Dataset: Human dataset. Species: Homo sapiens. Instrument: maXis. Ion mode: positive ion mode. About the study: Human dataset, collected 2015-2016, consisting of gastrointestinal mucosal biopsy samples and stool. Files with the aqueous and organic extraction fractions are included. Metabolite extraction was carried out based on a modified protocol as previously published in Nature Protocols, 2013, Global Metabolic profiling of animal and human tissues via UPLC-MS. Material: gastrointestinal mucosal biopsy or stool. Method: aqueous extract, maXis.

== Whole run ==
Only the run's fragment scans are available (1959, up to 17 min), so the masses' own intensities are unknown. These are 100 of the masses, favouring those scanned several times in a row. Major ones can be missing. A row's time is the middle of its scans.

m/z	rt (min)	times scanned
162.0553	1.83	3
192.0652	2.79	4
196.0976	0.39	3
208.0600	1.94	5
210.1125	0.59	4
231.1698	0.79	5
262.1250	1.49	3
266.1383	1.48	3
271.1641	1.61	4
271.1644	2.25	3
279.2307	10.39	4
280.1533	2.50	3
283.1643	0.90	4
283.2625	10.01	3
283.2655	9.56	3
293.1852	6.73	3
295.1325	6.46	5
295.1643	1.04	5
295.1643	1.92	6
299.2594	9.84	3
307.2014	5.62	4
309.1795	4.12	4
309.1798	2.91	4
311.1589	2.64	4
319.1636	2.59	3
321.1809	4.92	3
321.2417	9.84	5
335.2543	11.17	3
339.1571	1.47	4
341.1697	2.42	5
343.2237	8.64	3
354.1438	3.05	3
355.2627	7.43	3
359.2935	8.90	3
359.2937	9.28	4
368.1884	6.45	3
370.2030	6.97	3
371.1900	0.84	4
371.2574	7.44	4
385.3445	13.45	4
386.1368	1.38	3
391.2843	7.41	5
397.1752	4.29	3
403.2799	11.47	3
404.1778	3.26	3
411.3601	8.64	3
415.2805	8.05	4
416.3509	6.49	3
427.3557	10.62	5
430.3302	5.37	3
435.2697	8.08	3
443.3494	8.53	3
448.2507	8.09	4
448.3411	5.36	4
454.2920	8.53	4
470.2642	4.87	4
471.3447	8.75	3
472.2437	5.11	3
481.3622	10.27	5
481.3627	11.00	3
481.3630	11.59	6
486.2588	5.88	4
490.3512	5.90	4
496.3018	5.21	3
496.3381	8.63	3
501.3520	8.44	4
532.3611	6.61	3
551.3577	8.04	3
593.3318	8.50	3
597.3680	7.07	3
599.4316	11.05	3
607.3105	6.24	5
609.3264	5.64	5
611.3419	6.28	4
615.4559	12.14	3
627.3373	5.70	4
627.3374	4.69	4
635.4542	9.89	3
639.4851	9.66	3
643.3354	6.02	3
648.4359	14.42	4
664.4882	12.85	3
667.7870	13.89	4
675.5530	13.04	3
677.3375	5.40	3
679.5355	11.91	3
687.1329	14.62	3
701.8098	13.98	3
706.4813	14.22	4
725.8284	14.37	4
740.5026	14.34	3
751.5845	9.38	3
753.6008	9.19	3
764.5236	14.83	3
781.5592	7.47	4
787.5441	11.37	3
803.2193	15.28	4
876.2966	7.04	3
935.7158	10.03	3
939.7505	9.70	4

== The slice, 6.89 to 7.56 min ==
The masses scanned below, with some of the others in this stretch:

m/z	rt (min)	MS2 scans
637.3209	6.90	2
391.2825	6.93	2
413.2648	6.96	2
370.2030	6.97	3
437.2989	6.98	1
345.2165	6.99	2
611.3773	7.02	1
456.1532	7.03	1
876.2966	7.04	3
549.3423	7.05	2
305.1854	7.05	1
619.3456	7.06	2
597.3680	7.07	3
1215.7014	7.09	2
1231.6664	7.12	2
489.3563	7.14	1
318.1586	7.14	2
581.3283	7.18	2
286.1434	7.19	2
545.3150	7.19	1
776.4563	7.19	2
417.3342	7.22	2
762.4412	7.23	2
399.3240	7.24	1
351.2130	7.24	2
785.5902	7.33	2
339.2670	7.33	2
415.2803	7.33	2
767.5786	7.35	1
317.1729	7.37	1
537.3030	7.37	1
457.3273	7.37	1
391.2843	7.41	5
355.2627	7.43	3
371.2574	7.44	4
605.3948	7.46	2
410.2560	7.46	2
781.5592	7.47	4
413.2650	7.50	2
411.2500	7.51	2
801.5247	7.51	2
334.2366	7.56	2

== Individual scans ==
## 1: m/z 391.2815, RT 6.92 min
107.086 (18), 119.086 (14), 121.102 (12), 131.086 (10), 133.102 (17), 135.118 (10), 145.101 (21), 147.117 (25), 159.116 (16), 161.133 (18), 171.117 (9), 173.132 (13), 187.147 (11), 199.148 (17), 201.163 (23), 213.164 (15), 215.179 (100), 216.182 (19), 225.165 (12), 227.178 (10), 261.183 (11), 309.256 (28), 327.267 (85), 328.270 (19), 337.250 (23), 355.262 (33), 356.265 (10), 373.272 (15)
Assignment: 12-Ketolithocholic acid, C24H38O4, [M+H]+, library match (level 2). SMILES CC(CCC(=O)O)C1CCC2C3CCC4CC(O)CCC4(C)C3CC(=O)C12C.
Peak assignments:
- 107.086 C8H11+
- 119.086 C9H11+
- 121.102 C9H13+
- 131.086 C10H11+
- 135.118 C10H15+
- 145.101 C11H13+
- 147.117 C11H15+
- 159.116 C12H15+
- 161.133 C12H17+
- 171.117 C13H15+
- 173.132 C13H17+
- 187.147 C14H19+
- 199.148 C15H19+
- 201.163 C15H21+
- 213.164 C16H21+
- 215.179 C16H23+
- 227.178 C17H23+
- 309.256 C23H33+
- 327.267 C23H35O+ (loss of CH2O2 + H2O)
- 355.262 C24H35O2+ (loss of 2 H2O)
- 373.272 C24H37O3+ (loss of H2O)

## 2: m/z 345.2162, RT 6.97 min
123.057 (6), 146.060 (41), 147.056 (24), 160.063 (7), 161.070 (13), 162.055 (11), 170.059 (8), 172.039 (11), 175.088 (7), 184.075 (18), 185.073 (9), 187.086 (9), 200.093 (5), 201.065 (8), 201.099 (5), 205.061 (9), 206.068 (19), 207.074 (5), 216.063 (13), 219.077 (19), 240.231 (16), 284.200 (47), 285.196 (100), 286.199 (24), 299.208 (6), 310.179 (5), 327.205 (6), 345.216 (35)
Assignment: Ion C20H29N2O3+, likely [M+H]+ of C20H28N2O3; structure open. (p = 0.84).
Peak assignments:
- 146.060 C9H8NO+
- 147.056 C8H7N2O+
- 161.070 C9H9N2O+
- 162.055 C9H8NO2+
- 170.059 C11H8NO+
- 172.039 C10H6NO2+
- 184.075 C12H10NO+
- 187.086 C11H11N2O+
- 201.065 C11H9N2O2+
- 205.061 C10H9N2O3+
- 206.068 C10H10N2O3+•
- 219.077 C11H11N2O3+
- 284.200 C19H26NO+ (loss of CH3NO2)
- 285.196 C18H25N2O+ (loss of C2H4O2)
- 310.179 C20H24NO2+ (loss of H2O + NH3)
- 327.205 C20H27N2O2+ (loss of H2O)
- 345.216 precursor

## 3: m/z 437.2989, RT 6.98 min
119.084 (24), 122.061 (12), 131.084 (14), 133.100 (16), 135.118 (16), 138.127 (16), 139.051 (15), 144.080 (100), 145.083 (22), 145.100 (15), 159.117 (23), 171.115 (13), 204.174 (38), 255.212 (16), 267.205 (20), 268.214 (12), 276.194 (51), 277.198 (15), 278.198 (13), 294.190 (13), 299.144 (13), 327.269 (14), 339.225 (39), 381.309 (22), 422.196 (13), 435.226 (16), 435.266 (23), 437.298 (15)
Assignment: Ion formula probably C24H41N2O5+. A better scan would help confirm this.

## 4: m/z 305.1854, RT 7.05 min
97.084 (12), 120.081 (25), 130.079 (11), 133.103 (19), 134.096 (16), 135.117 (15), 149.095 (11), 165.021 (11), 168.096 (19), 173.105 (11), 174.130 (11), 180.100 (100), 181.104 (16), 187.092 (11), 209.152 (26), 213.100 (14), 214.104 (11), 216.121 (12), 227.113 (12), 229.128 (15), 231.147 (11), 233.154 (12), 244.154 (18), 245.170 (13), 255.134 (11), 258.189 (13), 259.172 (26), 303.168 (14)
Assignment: Ion formula probably C17H25N2O3+. Some main peaks are unassigned, so the spectrum may be mixed.

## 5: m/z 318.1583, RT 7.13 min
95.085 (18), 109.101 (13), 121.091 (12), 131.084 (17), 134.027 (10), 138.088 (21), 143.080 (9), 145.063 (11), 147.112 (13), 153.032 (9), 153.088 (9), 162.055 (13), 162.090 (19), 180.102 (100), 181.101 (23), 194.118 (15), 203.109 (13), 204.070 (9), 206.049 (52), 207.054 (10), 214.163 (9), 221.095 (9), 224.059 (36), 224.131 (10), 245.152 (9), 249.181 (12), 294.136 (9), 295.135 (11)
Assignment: Small ions: 147.112 C6H15N2O2+, 109.101 C8H13+, 95.085 C7H11+.

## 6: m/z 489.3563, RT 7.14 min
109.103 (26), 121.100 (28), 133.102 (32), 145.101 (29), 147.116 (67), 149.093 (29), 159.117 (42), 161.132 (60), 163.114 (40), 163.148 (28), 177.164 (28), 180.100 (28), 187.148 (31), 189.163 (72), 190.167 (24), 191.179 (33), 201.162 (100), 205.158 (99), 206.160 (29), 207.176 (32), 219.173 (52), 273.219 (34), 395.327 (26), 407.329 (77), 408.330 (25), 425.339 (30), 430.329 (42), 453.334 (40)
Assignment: C30H48O5, [M+H]+: euscaphic acid or an isomer (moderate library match). C12(C)CCC3C(C)(C)C(O)C(O)CC3(C)C1CC=C1C3C(C(=O)O)(CCC(C)C3(C)O)CCC12C.
Peak assignments:
- 133.102 C10H13+
- 145.101 C11H13+
- 147.116 C11H15+
- 159.117 C12H15+
- 161.132 C12H17+
- 177.164 C13H21+
- 187.148 C14H19+
- 189.163 C14H21+
- 191.179 C14H23+
- 201.162 C15H21+
- 205.158 C14H21O+
- 219.173 C15H23O+
- 407.329 C29H43O+
- 425.339 C29H45O2+ (loss of CH2O2 + H2O)

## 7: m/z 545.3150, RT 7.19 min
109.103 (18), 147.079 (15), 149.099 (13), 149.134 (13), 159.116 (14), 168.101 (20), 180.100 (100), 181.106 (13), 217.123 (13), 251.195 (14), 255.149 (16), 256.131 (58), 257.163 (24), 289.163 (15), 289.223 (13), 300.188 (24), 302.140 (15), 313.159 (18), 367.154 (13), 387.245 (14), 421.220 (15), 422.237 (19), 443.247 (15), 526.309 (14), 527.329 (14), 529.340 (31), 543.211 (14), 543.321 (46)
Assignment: Small ions: 159.116 C12H15+.

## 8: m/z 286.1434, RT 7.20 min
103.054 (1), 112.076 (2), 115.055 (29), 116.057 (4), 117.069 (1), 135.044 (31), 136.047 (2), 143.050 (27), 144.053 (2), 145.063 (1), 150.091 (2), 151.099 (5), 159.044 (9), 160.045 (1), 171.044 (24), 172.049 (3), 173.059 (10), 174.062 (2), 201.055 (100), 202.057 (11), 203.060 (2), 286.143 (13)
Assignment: [M+H]+ of Piperine (C17H19NO3); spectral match. O=C(C=CC=Cc1ccc2c(c1)OCO2)N1CCCCC1.
Peak assignments:
- 103.054 C8H7+
- 112.076 C6H10NO+ (*C(=O)N1CCCCC1)
- 115.055 C9H7+
- 117.069 C9H9+
- 135.044 C8H7O2+
- 143.050 C10H7O+
- 150.091 C9H12NO+
- 159.044 C10H7O2+
- 171.044 C11H7O2+
- 173.059 C11H9O2+ (*C=CC=Cc1ccc2c(c1)OCO2)
- 201.055 C12H9O3+ (*C(=O)C=CC=Cc1ccc2c(c1)OCO2)
- 286.143 precursor

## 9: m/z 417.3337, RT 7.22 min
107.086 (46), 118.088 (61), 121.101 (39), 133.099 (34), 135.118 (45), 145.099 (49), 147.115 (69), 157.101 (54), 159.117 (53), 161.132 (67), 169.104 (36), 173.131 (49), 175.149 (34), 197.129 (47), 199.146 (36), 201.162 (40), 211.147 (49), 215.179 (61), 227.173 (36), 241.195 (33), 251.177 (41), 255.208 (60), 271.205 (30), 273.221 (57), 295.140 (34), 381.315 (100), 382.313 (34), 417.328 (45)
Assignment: The ion is C27H45O3+. A better scan would help confirm this.

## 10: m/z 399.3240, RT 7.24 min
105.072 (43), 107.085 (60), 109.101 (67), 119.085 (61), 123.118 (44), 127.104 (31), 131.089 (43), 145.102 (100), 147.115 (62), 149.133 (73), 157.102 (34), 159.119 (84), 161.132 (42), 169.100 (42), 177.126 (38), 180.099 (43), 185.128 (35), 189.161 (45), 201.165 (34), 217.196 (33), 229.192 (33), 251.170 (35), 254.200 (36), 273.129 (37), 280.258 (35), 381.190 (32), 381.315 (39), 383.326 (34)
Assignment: The ion is C27H43O2+.

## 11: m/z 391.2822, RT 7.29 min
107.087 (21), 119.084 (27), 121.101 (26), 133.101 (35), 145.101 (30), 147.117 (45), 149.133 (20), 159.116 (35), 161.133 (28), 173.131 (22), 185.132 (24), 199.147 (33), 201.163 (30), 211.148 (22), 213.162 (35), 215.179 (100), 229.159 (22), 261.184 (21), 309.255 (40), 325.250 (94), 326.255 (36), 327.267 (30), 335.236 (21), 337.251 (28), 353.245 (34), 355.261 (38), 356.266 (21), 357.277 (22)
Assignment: The ion is C24H39O4+. (p = 0.99).
Peak assignments:
- 121.101 C9H13+
- 133.101 C10H13+
- 145.101 C11H13+
- 147.117 C11H15+
- 149.133 C11H17+
- 159.116 C12H15+
- 161.133 C12H17+
- 185.132 C14H17+
- 199.147 C15H19+
- 201.163 C15H21+
- 211.148 C16H19+
- 215.179 C16H23+
- 229.159 C16H21O+
- 261.184 C17H25O2+
- 325.250 C23H33O+
- 327.267 C23H35O+ (loss of CH2O2 + H2O)
- 337.251 C24H33O+ (loss of 3 H2O)
- 355.261 C24H35O2+ (loss of 2 H2O)
Ranked candidates for C24H38O4 [M+H]+:
- 12alpha-hydroxy-3-oxo-5beta-cholan-24-oate, CC(CCC(=O)O)C1CCC2C3CCC4CC(=O)CCC4(C)C3CC(O)C12C (15%)
- 7alpha-hydroxy-3-oxo-5beta-cholan-24-oate, CC(CCC(=O)O)C1CCC2C3C(O)CC4CC(=O)CCC4(C)C3CCC12C (6%)
- 3beta,19-Dihydroxychol-5-en-24-oic Acid, CC(CCC(=O)O)C1CCC2C3CC=C4CC(O)CCC4(CO)C3CCC12C (4%)
- not listed (75%)

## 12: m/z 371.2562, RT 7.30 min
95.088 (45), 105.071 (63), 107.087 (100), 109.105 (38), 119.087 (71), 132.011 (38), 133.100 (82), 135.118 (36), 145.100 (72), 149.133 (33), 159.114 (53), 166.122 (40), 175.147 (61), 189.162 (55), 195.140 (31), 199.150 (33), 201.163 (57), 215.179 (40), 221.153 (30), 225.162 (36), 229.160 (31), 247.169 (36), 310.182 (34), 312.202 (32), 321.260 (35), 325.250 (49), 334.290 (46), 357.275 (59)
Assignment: Ion formula probably C24H35O3+.

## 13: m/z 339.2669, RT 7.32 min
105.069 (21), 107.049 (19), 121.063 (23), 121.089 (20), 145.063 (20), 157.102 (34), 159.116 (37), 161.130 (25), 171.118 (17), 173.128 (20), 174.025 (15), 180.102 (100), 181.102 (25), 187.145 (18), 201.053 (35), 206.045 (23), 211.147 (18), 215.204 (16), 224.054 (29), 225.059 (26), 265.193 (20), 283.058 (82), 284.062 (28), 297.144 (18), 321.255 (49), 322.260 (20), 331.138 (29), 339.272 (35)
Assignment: Small ions: 159.116 C12H15+, 157.102 C12H13+.

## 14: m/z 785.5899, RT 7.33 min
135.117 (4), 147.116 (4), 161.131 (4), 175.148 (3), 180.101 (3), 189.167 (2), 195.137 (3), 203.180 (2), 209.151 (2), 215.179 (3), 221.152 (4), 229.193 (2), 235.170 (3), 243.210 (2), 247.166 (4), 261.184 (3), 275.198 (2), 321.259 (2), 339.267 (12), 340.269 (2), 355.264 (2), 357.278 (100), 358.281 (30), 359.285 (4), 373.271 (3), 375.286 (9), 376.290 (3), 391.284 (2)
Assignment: The ion is C48H81O8+. (p = 1.00). Class: Steroids and steroid derivatives.
Peak assignments:
- 161.131 C12H17+
- 339.267 C24H35O+
- 357.278 C24H37O2+

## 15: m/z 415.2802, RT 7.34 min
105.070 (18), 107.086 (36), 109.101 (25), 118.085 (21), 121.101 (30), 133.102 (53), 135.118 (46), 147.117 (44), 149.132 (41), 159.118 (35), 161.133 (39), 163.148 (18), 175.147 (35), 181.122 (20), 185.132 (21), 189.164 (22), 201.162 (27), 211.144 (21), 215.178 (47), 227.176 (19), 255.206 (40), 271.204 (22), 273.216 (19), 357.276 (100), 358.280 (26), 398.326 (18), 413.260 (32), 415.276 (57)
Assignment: Small ions: 163.148 C12H19+, 161.133 C12H17+, 149.132 C11H17+, 147.117 C11H15+, 121.101 C9H13+, 118.085 C5H12NO2+, 109.101 C8H13+, 107.086 C8H11+, 105.070 C8H9+.

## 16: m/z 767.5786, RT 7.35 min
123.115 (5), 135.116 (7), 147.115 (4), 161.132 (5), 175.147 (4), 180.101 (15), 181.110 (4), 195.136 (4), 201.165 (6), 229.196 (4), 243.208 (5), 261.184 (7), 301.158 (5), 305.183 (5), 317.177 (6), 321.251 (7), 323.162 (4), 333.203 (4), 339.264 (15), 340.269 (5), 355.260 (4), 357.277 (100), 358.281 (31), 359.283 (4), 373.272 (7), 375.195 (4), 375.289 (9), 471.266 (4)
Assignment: The ion is C48H79O7+. This ion alone may not settle the call. (p = 0.95).
Peak assignments:
- 161.132 C12H17+
- 261.184 C17H25O2+
- 301.158 C22H21O+
- 357.277 C24H37O2+
- 373.272 C24H37O3+
- 375.195 C25H27O3+
- 375.289 C24H39O3+

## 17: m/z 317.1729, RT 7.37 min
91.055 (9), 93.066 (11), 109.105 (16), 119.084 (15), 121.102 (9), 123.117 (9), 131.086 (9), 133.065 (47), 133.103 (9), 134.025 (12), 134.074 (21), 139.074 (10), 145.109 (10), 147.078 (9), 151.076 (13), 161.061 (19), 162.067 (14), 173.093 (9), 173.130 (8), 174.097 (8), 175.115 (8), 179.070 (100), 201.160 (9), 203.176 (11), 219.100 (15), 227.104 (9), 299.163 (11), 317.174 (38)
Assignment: Ion formula probably C19H25O4+. A better scan would help confirm this. (p = 0.88).
Peak assignments:
- 91.055 C7H7+
- 121.102 C9H13+
- 123.117 C9H15+
- 131.086 C10H11+
- 133.065 C9H9O+
- 139.074 C8H11O2+
- 151.076 C9H11O2+
- 162.067 C10H10O2+•
- 179.070 C10H11O3+
- 299.163 C19H23O3+ (loss of H2O)
- 317.174 precursor

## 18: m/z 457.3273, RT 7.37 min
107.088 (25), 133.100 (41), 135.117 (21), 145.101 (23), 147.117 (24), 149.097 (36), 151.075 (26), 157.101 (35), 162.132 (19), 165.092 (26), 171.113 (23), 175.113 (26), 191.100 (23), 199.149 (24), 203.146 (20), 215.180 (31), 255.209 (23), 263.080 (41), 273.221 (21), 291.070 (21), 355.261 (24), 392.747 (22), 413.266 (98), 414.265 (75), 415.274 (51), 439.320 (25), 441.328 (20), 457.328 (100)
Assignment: Small ions: 157.101 C12H13+, 147.117 C11H15+, 145.101 C11H13+, 135.117 C10H15+.

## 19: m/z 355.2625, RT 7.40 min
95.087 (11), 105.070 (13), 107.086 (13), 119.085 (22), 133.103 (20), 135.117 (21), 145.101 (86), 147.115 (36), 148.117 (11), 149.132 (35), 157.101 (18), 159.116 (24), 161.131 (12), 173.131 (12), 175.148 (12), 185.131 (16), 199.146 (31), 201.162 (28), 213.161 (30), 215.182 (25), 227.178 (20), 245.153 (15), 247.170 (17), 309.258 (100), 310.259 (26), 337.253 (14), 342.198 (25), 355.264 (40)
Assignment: The ion is C24H35O2+. May be an in-source fragment. (p = 1.00).
Peak assignments:
- 105.070 C8H9+
- 107.086 C8H11+
- 119.085 C9H11+
- 135.117 C10H15+
- 145.101 C11H13+
- 149.132 C11H17+
- 157.101 C12H13+
- 159.116 C12H15+
- 161.131 C12H17+
- 173.131 C13H17+
- 175.148 C13H19+
- 245.153 C16H21O2+
- 247.170 C16H23O2+
- 309.258 C23H33+ (loss of CH2O2)
- 337.253 C24H33O+ (loss of H2O)
- 355.264 precursor

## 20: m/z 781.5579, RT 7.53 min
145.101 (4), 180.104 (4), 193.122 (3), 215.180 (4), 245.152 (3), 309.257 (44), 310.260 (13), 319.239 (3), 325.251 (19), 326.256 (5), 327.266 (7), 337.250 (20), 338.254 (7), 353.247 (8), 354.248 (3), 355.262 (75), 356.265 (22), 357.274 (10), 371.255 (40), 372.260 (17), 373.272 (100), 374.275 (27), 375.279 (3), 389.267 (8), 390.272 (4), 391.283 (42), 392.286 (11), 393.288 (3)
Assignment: The ion is C48H77O8+. (p = 1.00). Class: Steroids and steroid derivatives.
Peak assignments:
- 145.101 C11H13+
- 309.257 C23H33+
- 325.251 C23H33O+
- 327.266 C23H35O+
- 337.250 C24H33O+
- 353.247 C24H33O2+
- 355.262 C24H35O2+
- 373.272 C24H37O3+
- 389.267 C24H37O4+
- 391.283 C24H39O4+

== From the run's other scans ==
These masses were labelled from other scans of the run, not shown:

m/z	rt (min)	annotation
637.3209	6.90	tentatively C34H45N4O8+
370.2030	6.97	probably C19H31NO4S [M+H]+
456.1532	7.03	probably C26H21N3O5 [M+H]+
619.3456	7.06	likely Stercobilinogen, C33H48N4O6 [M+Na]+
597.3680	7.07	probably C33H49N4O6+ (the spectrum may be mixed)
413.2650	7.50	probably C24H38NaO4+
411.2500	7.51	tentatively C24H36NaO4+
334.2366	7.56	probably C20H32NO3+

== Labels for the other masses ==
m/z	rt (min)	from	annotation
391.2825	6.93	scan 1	putatively 12-Ketolithocholic acid, C24H38O4 [M+H]+
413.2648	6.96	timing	probably [M+Na]+ of the molecule that gives 391.2825 (putatively 12-Ketolithocholic acid)
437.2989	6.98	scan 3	tentatively C24H41N2O5+
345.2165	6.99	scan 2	probably C20H28N2O3 [M+H]+
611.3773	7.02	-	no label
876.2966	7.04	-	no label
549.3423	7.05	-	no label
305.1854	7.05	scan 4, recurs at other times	tentatively C17H25N2O3+ (the spectrum may be mixed) (perhaps background, or a peak's tail)
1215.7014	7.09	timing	probably [2M+Na]+ of the molecule that gives 619.3456 (likely Stercobilinogen)
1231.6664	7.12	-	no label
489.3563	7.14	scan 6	tentatively euscaphic acid or an isomer, C30H48O5 [M+H]+
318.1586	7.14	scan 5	no label
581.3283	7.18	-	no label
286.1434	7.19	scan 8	putatively Piperine, C17H19NO3 [M+H]+
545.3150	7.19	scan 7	no label
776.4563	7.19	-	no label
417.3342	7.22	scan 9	probably C27H45O3+
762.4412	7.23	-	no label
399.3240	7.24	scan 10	probably C27H43O2+
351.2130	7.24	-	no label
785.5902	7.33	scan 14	C48H81O8+
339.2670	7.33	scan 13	no label
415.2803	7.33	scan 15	no label
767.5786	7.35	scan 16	probably C48H79O7+
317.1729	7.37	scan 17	tentatively C19H25O4+
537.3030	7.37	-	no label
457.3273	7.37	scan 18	no label
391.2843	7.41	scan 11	C24H39O4+
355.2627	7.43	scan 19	C24H35O2+
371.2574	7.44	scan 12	tentatively C24H35O3+
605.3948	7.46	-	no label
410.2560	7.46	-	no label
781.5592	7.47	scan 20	C48H77O8+
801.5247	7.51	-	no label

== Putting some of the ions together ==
- At 6.93 min, 2 masses probably come from one molecule, putatively 12-Ketolithocholic acid (C24H38O4): 391.2825 [M+H]+ and 413.2648 [M+Na]+.
- At 7.06 min, 2 masses probably come from one molecule, likely Stercobilinogen (C33H48N4O6): 619.3456 [M+Na]+ and 1215.7014 [2M+Na]+.